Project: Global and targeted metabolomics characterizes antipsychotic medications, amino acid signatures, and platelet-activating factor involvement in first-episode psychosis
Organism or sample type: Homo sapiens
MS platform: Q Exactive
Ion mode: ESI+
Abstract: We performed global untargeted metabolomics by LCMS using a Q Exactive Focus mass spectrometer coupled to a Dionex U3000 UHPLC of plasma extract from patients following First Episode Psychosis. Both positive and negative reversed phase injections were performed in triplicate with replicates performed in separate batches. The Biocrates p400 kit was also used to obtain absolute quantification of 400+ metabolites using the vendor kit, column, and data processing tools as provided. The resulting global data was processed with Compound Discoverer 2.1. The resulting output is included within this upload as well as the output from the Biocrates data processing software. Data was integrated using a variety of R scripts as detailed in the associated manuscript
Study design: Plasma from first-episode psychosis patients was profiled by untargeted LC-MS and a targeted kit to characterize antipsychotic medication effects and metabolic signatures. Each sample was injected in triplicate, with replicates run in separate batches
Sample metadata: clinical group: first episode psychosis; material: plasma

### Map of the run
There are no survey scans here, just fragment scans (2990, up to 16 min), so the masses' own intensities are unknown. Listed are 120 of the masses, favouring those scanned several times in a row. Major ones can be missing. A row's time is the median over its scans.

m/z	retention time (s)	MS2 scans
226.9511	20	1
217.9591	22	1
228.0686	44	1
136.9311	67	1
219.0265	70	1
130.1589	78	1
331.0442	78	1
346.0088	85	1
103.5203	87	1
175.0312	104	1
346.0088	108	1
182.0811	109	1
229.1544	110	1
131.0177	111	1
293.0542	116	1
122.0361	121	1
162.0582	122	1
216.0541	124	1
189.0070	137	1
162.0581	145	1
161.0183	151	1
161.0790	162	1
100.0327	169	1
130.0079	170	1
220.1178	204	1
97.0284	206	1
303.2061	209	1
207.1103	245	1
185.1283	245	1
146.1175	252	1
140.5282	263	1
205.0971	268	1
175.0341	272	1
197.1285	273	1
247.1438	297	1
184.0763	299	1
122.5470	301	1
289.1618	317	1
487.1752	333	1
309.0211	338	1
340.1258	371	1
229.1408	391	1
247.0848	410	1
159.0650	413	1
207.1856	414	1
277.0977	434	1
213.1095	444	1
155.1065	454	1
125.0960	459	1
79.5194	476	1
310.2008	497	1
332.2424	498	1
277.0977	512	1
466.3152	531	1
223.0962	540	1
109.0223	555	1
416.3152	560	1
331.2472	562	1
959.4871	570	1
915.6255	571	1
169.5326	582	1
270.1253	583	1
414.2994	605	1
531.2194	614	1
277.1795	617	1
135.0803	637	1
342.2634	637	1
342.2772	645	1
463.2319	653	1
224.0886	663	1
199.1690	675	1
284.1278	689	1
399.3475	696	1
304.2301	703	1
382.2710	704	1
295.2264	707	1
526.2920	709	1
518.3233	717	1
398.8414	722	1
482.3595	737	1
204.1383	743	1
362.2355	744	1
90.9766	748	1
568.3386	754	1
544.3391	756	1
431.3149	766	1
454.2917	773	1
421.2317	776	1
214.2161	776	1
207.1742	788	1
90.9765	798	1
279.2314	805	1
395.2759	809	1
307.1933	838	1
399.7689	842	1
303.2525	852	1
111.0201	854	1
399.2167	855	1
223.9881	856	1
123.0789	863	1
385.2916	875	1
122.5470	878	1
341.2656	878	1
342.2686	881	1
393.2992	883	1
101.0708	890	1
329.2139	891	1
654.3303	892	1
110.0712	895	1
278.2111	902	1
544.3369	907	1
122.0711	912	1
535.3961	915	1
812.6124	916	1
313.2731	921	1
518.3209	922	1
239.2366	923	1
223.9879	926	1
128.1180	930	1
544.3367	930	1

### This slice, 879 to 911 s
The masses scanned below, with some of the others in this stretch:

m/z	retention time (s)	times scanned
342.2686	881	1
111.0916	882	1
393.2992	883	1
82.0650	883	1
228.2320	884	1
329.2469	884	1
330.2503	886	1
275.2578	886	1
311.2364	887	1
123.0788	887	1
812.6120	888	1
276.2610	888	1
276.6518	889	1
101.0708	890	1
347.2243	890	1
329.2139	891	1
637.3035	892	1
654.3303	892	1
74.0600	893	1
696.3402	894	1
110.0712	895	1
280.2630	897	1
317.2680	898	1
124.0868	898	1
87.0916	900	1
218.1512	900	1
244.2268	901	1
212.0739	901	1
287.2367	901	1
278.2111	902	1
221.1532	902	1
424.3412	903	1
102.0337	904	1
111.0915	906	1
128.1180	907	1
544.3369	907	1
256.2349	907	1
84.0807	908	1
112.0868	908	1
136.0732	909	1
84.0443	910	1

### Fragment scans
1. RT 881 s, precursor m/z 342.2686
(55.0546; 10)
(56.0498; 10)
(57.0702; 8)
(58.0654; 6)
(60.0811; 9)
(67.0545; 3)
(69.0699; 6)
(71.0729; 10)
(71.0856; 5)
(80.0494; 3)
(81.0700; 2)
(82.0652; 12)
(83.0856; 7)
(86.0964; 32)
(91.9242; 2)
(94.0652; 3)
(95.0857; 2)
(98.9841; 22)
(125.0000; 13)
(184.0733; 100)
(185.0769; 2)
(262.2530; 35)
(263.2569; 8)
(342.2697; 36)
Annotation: Small ions: 86.0964 C5H12N+, 83.0856 C6H11+, 82.0652 C5H8N+, 71.0856 C5H11+, 69.0699 C5H9+, 60.0811 C3H10N+, 58.0654 C3H8N+, 57.0702 C4H9+, 56.0498 C3H6N+, 55.0546 C4H7+. No confident formula. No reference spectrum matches.

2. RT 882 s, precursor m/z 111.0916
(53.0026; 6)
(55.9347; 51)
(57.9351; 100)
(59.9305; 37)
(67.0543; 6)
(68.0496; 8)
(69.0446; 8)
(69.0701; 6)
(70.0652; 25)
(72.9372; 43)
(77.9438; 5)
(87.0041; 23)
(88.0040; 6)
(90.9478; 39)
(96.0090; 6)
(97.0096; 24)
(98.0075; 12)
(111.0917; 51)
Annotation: Likely inorganic or metal-containing ion. Confidence 0.80.

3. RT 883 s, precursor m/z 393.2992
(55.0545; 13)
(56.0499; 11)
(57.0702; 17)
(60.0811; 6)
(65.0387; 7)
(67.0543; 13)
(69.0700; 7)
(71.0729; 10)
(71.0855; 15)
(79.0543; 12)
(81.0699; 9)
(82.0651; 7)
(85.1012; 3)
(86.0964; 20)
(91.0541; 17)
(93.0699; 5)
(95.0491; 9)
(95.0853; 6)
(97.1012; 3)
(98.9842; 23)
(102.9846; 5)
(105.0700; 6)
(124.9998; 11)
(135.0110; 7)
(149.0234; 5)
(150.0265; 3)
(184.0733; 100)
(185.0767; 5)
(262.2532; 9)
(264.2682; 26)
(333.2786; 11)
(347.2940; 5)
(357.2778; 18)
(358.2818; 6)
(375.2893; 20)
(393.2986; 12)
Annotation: Neutral losses: H2O to 375.2893, 2 H2O to 357.2778, C2H4O2 to 333.2786. Small ions: 105.0700 C8H9+, 95.0853 C7H11+, 95.0491 C6H7O+, 91.0541 C7H7+, 86.0964 C5H12N+, 82.0651 C5H8N+, 81.0699 C6H9+, 79.0543 C6H7+, 71.0855 C5H11+, 69.0700 C5H9+, 67.0543 C5H7+, 65.0387 C5H5+, 60.0811 C3H10N+, 57.0702 C4H9+, 56.0499 C3H6N+, 55.0545 C4H7+. No confident formula. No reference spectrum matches.

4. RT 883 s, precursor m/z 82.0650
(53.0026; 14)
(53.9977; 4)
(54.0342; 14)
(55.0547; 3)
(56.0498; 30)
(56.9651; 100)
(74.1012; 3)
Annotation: The ion is C5H8N+. Some main peaks are unassigned, so the spectrum may be mixed.

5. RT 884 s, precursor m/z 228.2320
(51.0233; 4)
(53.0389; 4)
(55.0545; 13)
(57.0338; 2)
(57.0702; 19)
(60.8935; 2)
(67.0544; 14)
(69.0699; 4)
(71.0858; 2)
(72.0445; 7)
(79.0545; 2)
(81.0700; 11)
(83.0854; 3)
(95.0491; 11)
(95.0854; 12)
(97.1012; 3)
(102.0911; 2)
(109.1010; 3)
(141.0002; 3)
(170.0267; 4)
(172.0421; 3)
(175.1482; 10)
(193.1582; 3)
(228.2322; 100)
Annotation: Ion C14H30NO+, likely [M+H]+ of C14H29NO; structure open. Confidence 0.84.
Peak formulas, by exact mass:
  51.0233 C4H3+
  53.0389 C4H5+
  55.0545 C4H7+
  57.0338 C3H5O+
  57.0702 C4H9+
  67.0544 C5H7+
  69.0699 C5H9+
  71.0858 C5H11+
  72.0445 C3H6NO+
  79.0545 C6H7+
  81.0700 C6H9+
  83.0854 C6H11+
  95.0854 C7H11+
  97.1012 C7H13+
  102.0911 C5H12NO+
  109.1010 C8H13+
  228.2322 C14H30NO+ precursor
Candidates for C14H29NO [M+H]+, with the chance of each:
  14-aminotetradecan-2-one, CC(=O)CCCCCCCCCCCCN (0.06)
  Tetradecanamide, CCCCCCCCCCCCCC(N)=O (0.04)
  other (0.90)

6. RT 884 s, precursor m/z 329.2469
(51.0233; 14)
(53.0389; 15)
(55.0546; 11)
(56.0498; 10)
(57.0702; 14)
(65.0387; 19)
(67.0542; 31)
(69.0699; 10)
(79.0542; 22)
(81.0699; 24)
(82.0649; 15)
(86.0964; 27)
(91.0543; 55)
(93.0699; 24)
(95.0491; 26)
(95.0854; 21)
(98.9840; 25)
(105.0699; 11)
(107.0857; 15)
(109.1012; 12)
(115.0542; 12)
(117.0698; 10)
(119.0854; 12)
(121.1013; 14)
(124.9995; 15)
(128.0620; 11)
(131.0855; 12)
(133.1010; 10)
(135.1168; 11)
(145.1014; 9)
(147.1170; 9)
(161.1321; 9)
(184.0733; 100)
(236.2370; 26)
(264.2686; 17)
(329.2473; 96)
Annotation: Small ions: 161.1321 C12H17+, 147.1170 C11H15+, 145.1014 C11H13+, 135.1168 C10H15+, 133.1010 C10H13+, 131.0855 C10H11+, 121.1013 C9H13+, 119.0854 C9H11+, 117.0698 C9H9+, 115.0542 C9H7+, 109.1012 C8H13+, 107.0857 C8H11+, 105.0699 C8H9+, 95.0854 C7H11+, 95.0491 C6H7O+, 93.0699 C7H9+, 91.0543 C7H7+, 86.0964 C5H12N+, 82.0649 C5H8N+, 81.0699 C6H9+, 79.0542 C6H7+, 69.0699 C5H9+, 67.0542 C5H7+, 65.0387 C5H5+, 57.0702 C4H9+, 56.0498 C3H6N+, 55.0546 C4H7+, 53.0389 C4H5+, 51.0233 C4H3+. No confident formula. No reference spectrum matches.

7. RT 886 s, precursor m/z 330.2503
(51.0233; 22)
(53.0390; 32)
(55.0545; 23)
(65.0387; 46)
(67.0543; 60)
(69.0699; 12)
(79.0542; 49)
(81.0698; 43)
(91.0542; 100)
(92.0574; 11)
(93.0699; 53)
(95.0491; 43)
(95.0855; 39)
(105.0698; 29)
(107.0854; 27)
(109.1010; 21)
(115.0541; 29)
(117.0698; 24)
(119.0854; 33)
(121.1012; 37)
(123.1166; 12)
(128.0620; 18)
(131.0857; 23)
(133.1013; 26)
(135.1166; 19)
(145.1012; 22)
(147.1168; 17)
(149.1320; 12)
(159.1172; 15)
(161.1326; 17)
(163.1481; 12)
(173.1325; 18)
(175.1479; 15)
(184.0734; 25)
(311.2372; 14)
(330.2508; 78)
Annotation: Best ion formula, uncertain: C22H33O2+. What was isolated is the M+1 isotope of that ion. Confidence 0.53.

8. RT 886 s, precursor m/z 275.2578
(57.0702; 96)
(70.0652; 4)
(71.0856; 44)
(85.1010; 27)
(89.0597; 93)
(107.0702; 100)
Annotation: Likely 2-(2-dodecoxyethoxy)ethanol, CCCCCCCCCCCCOCCOCCO or a close isomer (C16H34O3, [M+H]+). Confidence 0.77. Class: Organooxygen compounds.
Peak formulas, by exact mass:
  57.0702 C4H9+
  71.0856 C5H11+
  85.1010 C6H13+
  107.0702 C4H11O3+

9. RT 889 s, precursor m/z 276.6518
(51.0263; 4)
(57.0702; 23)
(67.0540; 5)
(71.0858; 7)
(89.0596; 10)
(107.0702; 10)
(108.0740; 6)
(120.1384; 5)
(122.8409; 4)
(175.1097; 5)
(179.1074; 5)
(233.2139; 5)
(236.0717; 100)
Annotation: Small ions: 71.0858 C5H11+, 67.0540 C5H7+, 57.0702 C4H9+. No confident formula. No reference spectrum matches.

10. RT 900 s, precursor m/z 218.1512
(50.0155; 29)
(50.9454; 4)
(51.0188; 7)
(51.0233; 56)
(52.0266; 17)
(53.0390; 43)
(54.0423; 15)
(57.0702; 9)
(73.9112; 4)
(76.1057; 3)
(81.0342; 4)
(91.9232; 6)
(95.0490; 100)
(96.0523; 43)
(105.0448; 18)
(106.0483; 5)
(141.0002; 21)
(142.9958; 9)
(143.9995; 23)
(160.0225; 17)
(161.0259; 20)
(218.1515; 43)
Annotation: Ion C12H21NNaO+, likely [M+Na]+ of C12H21NO; structure open. This ion alone may not settle the call. Confidence 0.70.
Peak formulas, by exact mass:
  50.0155 C4H2+•
  51.0233 C4H3+
  53.0390 C4H5+
  57.0702 C4H9+
  95.0490 C6H7O+
  218.1515 C12H21NNaO+ precursor

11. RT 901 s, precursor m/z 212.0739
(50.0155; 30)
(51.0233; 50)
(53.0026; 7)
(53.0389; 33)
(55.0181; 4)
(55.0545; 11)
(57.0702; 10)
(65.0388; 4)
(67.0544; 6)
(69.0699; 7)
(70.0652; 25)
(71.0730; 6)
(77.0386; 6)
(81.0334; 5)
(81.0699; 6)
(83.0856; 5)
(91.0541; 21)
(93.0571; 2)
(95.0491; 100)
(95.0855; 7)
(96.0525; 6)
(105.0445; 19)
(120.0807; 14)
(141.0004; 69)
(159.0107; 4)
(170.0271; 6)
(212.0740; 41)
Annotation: Best ion formula, uncertain: C10H14NO2S+. Confidence 0.54.
Peak formulas, by exact mass:
  50.0155 C4H2+•
  51.0233 C4H3+
  53.0026 C3HO+
  53.0389 C4H5+
  55.0181 C3H3O+
  55.0545 C4H7+
  57.0702 C4H9+
  65.0388 C5H5+
  67.0544 C5H7+
  69.0699 C5H9+
  70.0652 C4H8N+
  77.0386 C6H5+
  81.0334 C5H5O+
  81.0699 C6H9+
  83.0856 C6H11+
  91.0541 C7H7+
  95.0491 C6H7O+
  95.0855 C7H11+
  120.0807 C8H10N+ (loss of C2H4O2S)
  141.0004 C6H5O2S+ (loss of C4H9N)
  170.0271 C7H8NO2S+ (loss of C3H6)
  212.0740 C10H14NO2S+ precursor
Candidates for C10H13NO2S [M+H]+, with the chance of each:
  1-(benzenesulfonyl)pyrrolidine, O=S(=O)(c1ccccc1)N1CCCC1 (0.44)
  other (0.56)

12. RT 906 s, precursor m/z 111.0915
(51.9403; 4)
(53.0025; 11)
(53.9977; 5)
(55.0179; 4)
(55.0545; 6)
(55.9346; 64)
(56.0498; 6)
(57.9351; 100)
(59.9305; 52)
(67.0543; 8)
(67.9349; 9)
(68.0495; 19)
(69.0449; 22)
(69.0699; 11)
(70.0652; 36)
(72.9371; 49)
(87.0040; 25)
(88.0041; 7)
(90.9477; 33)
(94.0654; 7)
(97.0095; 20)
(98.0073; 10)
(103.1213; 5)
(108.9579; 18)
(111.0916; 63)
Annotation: Likely inorganic or metal-containing ion. Confidence 0.80.

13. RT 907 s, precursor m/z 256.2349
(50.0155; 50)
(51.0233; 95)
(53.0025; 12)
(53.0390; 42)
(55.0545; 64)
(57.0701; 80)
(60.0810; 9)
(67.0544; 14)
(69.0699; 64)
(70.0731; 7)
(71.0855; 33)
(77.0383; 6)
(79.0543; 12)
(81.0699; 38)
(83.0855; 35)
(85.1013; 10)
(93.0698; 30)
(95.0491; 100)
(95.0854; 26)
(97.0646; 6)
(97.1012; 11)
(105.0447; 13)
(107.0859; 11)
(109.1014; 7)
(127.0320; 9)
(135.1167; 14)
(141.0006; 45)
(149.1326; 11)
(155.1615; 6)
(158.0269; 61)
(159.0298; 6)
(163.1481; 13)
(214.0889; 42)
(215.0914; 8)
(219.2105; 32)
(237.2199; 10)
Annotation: The ion is C16H31O2+. What was isolated is the M+1 isotope of that ion. Confidence 0.98.

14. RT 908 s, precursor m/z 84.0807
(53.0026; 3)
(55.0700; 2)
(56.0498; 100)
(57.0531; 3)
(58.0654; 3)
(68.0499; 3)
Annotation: Best ion formula, uncertain: C5H10N+. May be an in-source fragment. Confidence 0.84.
Peak formulas, by exact mass:
  56.0498 C3H6N+ (loss of C2H4)

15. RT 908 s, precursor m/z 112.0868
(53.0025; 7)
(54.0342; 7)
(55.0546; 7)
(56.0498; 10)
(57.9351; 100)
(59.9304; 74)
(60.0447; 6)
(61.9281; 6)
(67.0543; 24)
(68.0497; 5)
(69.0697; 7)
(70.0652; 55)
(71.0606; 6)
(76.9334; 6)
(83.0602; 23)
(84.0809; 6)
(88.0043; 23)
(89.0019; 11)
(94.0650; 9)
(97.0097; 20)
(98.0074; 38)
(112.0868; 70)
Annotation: Ion C5H10N3+, likely [M+H]+ of C5H9N3; structure open. Some main peaks are unassigned, so the spectrum may be mixed.

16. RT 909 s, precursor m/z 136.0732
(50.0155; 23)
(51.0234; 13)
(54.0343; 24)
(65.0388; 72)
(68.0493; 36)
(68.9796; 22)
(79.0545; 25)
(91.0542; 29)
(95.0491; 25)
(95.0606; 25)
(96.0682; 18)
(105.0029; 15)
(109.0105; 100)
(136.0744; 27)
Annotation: Small ions: 95.0606 C5H7N2+, 68.0493 C4H6N+, 54.0343 C3H4N+. No confident formula. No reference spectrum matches.

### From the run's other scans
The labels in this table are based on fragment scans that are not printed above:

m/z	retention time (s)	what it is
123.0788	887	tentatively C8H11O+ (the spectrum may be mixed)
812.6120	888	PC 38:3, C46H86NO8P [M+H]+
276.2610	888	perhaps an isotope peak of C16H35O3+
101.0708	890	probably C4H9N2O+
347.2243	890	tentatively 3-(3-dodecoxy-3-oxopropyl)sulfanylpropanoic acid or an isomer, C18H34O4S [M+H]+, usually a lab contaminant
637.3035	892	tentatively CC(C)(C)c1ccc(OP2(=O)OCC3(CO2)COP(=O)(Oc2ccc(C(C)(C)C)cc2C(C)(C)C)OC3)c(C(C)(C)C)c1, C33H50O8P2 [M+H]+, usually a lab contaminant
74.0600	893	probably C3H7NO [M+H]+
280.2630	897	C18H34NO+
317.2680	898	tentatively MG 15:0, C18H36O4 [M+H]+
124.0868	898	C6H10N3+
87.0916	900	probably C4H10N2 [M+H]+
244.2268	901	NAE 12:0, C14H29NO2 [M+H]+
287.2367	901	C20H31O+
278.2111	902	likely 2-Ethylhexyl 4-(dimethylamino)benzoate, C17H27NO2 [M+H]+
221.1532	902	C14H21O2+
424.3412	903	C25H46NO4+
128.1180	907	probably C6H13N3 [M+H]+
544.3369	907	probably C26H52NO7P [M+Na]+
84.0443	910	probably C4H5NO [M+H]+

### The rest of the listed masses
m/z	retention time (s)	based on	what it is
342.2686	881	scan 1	unlabelled
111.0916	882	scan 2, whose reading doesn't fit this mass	unlabelled
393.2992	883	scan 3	unlabelled
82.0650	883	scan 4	probably C5H8N+ (the spectrum may be mixed)
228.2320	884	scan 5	probably C14H29NO [M+H]+
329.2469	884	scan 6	unlabelled
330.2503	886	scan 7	perhaps an isotope peak of C22H33O2+
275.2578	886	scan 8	likely 2-(2-dodecoxyethoxy)ethanol or an isomer, C16H34O3 [M+H]+, usually a lab contaminant
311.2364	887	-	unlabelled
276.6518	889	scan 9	unlabelled
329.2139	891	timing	probably [M+H-H2O]+ of the molecule that gives 347.2243 (C18H34O4S), usually a lab contaminant
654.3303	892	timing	probably [M+NH4]+ of the molecule that gives 637.3035 (C33H50O8P2), usually a lab contaminant
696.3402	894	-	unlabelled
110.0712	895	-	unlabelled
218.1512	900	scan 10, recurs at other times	probably C12H21NO [M+Na]+ (perhaps background, or a peak's tail)
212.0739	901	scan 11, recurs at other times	tentatively C10H14NO2S+ (perhaps background, or a peak's tail)
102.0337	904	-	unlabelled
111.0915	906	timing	probably [M+H-NH3]+ of the molecule that gives 128.1180 (C6H13N3)
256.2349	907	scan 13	perhaps an isotope peak of C16H31O2+
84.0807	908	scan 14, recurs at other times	tentatively C5H10N+ (perhaps background, or a peak's tail)
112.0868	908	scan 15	probably C5H9N3 [M+H]+ (the spectrum may be mixed)
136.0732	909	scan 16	unlabelled

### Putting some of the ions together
- At 890 s, 2 masses probably come from one molecule, tentatively 3-(3-dodecoxy-3-oxopropyl)sulfanylpropanoic acid or an isomer (C18H34O4S), usually a lab contaminant: 347.2243 [M+H]+ and 329.2139 [M+H-H2O]+.
- At 892 s, 2 masses probably come from one molecule, tentatively CC(C)(C)c1ccc(OP2(=O)OCC3(CO2)COP(=O)(Oc2ccc(C(C)(C)C)cc2C(C)(C)C)OC3)c(C(C)(C)C)c1 (C33H50O8P2), usually a lab contaminant: 637.3035 [M+H]+ and 654.3303 [M+NH4]+.
- At 907 s, 2 masses probably come from one molecule, C6H13N3: 128.1180 [M+H]+ and 111.0915 [M+H-NH3]+.